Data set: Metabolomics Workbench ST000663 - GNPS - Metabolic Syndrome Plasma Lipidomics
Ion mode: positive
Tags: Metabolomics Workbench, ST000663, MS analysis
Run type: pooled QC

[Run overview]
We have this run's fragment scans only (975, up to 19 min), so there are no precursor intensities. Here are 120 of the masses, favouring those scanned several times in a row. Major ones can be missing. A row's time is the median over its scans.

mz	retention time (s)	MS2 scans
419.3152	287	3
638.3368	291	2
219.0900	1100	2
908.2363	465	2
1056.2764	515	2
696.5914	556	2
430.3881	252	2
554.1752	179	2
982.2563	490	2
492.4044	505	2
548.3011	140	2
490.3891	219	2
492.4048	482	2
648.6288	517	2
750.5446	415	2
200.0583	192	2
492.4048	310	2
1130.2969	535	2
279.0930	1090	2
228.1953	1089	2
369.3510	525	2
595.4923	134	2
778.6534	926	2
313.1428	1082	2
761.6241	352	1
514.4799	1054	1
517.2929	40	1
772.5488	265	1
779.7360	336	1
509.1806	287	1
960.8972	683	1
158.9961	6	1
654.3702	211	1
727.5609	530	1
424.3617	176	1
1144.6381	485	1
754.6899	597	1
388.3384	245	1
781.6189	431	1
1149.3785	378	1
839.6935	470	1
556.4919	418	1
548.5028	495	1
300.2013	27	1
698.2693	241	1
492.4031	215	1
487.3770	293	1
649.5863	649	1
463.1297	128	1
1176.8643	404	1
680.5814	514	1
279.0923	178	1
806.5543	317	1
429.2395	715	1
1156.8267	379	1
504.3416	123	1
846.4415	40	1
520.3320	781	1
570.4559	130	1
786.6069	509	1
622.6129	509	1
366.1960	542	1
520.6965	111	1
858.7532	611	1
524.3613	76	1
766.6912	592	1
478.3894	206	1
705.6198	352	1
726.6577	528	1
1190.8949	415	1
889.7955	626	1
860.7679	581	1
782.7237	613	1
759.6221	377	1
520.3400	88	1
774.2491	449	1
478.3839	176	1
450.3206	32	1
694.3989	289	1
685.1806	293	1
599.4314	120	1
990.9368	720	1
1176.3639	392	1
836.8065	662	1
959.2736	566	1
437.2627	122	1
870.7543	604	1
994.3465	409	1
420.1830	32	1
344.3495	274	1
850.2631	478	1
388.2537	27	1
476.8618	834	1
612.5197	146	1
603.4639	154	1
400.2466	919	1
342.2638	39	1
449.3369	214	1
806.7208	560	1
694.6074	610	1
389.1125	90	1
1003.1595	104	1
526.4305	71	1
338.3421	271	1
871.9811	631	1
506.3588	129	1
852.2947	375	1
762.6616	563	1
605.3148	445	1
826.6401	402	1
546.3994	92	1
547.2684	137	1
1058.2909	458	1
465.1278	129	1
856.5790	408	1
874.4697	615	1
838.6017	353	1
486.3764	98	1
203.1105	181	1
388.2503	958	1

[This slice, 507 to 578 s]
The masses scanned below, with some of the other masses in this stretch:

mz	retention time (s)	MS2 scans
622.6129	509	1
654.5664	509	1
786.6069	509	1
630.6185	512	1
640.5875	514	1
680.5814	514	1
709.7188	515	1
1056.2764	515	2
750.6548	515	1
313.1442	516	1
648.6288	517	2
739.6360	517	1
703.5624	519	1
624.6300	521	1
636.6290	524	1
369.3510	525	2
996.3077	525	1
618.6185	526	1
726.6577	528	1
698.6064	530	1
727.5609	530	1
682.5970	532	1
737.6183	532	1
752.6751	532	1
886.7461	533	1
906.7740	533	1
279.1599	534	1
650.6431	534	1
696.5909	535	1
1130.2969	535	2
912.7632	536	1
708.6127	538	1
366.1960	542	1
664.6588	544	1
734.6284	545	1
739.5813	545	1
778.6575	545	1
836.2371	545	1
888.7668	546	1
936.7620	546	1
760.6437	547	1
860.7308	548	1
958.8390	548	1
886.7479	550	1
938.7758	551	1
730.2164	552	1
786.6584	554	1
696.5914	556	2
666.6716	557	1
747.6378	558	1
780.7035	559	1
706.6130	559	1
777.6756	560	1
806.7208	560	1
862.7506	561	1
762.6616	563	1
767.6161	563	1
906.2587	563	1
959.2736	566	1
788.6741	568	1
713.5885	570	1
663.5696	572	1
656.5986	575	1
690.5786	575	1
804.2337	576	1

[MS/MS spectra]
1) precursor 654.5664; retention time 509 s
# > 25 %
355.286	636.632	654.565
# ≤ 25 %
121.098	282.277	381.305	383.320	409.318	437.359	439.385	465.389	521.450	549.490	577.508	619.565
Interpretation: Best ion formula, uncertain: C39H76NO6+. This scan alone may not settle the call.

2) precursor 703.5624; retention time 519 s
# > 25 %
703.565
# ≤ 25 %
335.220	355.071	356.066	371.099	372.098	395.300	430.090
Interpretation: Best ion formula, uncertain: C45H76NaO4+. This ion alone may not settle the call.

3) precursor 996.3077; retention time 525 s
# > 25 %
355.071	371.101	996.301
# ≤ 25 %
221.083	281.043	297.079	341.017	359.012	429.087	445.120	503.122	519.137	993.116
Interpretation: Likely siloxane background ion. Confidence 0.95.

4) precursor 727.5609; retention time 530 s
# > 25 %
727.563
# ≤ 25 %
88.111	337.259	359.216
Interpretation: The ion is C47H76NaO4+. This ion alone may not settle the call.

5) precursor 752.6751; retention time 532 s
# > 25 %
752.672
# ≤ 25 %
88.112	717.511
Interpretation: Best ion formula, uncertain: C46H90NO6+. This scan alone may not settle the call. Confidence 0.77.

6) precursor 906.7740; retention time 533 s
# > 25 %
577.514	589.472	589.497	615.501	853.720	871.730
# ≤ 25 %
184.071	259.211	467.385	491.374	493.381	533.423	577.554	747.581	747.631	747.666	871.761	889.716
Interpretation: The ion is C55H104NO8+. This scan alone may not settle the call.

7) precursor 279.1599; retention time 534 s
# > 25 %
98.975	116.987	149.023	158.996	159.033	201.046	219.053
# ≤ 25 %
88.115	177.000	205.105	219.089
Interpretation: Probably not a sample metabolite as such: calcium adduct ion, CaC10H27N2O4+. Confidence 0.73.

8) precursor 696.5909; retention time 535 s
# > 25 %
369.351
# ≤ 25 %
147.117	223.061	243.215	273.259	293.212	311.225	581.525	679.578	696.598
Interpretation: Likely formula C45H74O4 ([M+NH4]+, ion C45H78NO4+). Confidence 0.89. Class: Steroids and steroid derivatives. This scan alone may not settle the call.
Peaks: 147.117: C11H15+ | 273.259: C20H33+ | 293.212: C18H29O3+ | 311.225: C21H29NO+• | 369.351: C27H45+ | 696.598: C45H78NO4+ (precursor)

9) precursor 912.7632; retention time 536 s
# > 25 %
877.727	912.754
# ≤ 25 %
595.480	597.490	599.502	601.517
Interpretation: Mass differences fit H2O + NH3 to 877.727.

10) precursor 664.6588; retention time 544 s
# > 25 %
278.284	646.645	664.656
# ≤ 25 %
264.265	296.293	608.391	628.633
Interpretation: Best ion formula, uncertain: C43H86NO3+. This scan alone may not settle the call.

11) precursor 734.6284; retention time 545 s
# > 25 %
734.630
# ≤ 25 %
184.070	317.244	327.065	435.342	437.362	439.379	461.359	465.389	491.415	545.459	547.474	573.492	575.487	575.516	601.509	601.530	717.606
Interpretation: Best ion formula, uncertain: C45H84NO6+.

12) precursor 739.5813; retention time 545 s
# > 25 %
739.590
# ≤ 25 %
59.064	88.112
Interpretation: Best ion formula, uncertain: C45H80NaO6+. This ion alone may not settle the call.

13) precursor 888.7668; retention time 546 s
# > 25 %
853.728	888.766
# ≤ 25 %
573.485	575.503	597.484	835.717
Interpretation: Likely formula C55H98O7 ([M+NH4]+, ion C55H102NO7+). Confidence 0.99. Class: Glycerolipids.
Peaks: 573.485: C37H65O4+ | 575.503: C37H67O4+ | 835.717: C55H95O5+ (2 H2O + NH3 lost) | 853.728: C55H97O6+ (H2O + NH3 lost) | 888.766: C55H102NO7+ (precursor)

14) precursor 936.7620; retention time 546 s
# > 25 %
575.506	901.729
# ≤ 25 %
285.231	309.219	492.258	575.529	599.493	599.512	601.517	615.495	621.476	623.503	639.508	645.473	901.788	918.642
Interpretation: Best ion formula, uncertain: C59H102NO7+.
Peaks: 575.506: C37H67O4+ | 601.517: C39H69O4+ | 615.495: C39H67O5+ | 623.503: C41H67O4+ | 645.473: C39H65O7+ | 901.729: C59H97O6+ (H2O + NH3 lost)

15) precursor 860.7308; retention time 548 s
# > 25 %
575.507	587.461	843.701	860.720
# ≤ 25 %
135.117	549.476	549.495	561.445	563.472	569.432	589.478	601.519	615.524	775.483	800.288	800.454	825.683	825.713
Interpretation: The ion is C53H98NO7+. This scan alone may not settle the call.

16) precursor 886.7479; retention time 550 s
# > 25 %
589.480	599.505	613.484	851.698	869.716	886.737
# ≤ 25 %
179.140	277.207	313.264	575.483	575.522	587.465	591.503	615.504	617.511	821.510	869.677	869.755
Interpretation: The ion is C55H100NO7+. Confidence 0.98. Class: Glycerolipids.
Peaks: 575.522: C34H71O6+ | 587.465: C37H63O5+ | 589.480: C37H65O5+ | 591.503: C37H67O5+ | 599.505: C39H67O4+ | 613.484: C39H65O5+ | 617.511: C39H69O5+

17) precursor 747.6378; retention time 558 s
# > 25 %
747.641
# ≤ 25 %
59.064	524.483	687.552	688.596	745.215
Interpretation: Best ion formula, uncertain: C42H88N2O6P+. This scan alone may not settle the call.

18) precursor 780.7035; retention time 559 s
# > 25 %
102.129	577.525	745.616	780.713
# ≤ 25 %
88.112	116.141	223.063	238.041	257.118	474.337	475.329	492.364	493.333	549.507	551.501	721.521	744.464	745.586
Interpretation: The ion is C48H94NO6+. This scan alone may not settle the call.

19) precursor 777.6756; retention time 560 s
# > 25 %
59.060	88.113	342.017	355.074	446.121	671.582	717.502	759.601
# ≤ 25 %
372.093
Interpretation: Small ions: 88.113 C5H14N+, 59.060 C2H7N2+.

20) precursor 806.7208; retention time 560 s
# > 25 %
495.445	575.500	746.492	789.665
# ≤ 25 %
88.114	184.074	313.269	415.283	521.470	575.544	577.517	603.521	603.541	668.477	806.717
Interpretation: The ion is C50H96NO6+.

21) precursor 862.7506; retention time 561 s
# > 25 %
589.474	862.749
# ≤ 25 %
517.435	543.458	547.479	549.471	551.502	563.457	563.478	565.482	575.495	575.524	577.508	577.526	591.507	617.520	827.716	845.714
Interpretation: Best ion formula, uncertain: C53H100NO7+. Confidence 0.54.
Peaks: 549.471: C31H65O7+ | 551.502: C35H67O4+ | 563.457: C34H61NO5+• | 565.482: C35H65O5+ | 575.495: C36H65NO4+• | 575.524: C34H71O6+ | 589.474: C36H63NO5+• | 827.716: C53H95O6+ (H2O + NH3 lost) | 862.749: C53H100NO7+ (precursor)

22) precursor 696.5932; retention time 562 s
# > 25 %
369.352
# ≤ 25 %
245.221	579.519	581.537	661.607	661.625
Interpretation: Best ion formula, uncertain: C45H78NO4+. Confidence 0.62.
Peaks: 369.352: C27H45+

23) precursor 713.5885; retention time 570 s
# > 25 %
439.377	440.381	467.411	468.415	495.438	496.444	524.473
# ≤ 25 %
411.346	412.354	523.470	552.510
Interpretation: Best ion formula, uncertain: C47H78NaO3+. This ion alone may not settle the call. Some main peaks are unassigned, so the spectrum may be mixed.

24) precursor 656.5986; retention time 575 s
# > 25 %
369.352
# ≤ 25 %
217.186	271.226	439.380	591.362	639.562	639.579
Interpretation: Likely formula C43H74O3 ([M+NH4]+, ion C43H78NO3+). Confidence 0.73.
Peaks: 271.226: C16H31O3+ | 369.352: C27H45+ | 439.380: C30H49NO+•

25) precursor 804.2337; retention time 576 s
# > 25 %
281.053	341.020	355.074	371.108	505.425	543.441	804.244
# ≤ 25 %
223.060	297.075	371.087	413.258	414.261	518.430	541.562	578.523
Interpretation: Best ion formula, uncertain: C37H42NO19+. This scan alone may not settle the call. Confidence 0.78.
Peaks: 223.060: C11H11O5+ | 281.053: C12H11NO7+• | 297.075: C17H13O5+ | 371.108: C27H15O2+ | 413.258: C25H35NO4+• | 804.244: C37H42NO19+ (precursor)

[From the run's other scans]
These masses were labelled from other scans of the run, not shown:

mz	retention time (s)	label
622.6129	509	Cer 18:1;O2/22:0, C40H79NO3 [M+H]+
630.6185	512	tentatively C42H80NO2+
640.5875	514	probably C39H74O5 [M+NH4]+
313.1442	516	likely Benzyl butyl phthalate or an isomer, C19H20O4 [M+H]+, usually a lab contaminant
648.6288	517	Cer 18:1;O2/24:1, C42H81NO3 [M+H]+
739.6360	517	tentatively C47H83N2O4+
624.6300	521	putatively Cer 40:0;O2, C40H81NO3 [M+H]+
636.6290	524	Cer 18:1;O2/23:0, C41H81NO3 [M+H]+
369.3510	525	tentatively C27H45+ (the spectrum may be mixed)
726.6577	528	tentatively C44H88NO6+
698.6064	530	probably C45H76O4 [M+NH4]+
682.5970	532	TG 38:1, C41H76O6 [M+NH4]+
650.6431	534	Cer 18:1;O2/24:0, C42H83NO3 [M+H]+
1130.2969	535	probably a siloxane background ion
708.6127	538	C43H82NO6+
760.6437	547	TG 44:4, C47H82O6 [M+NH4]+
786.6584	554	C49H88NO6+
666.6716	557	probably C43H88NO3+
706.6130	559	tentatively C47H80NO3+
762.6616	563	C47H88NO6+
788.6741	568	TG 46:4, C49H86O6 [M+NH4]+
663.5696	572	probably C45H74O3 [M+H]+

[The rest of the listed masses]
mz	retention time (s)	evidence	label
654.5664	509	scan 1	tentatively C39H76NO6+
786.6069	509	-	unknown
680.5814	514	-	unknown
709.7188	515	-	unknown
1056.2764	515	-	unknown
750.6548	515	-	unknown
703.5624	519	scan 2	tentatively C45H76NaO4+
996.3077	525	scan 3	probably a siloxane background ion
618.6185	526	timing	probably [M+H-H2O]+ of the molecule that gives 636.6290 (Cer 18:1;O2/23:0)
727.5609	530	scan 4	probably C47H76NaO4+
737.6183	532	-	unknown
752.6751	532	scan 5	tentatively C46H90NO6+
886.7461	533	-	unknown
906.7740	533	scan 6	probably C55H104NO8+
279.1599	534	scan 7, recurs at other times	probably a calcium adduct ion (perhaps background, or a peak's tail)
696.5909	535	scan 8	probably C45H74O4 [M+NH4]+
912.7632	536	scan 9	unknown
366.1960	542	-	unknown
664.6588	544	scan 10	tentatively C43H86NO3+
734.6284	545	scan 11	tentatively C45H84NO6+
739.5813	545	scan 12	tentatively C45H80NaO6+
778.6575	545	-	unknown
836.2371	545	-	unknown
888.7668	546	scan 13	probably C55H98O7 [M+NH4]+
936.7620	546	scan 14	tentatively C59H102NO7+
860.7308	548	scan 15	probably C53H98NO7+
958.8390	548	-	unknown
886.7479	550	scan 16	C55H100NO7+
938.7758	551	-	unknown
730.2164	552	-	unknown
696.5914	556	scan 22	tentatively C45H78NO4+
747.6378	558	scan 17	tentatively C42H88N2O6P+
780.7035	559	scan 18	probably C48H94NO6+
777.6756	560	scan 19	unknown
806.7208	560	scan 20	probably C50H96NO6+
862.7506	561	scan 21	tentatively C53H100NO7+
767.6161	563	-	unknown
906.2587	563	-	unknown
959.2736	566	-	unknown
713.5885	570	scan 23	tentatively C47H78NaO3+ (the spectrum may be mixed)
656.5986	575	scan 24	probably C43H74O3 [M+NH4]+
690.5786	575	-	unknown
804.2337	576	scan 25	tentatively C37H42NO19+

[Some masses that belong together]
- At 524 s, 2 masses probably come from one molecule, Cer 18:1;O2/23:0 (C41H81NO3): 636.6290 [M+H]+ and 618.6185 [M+H-H2O]+.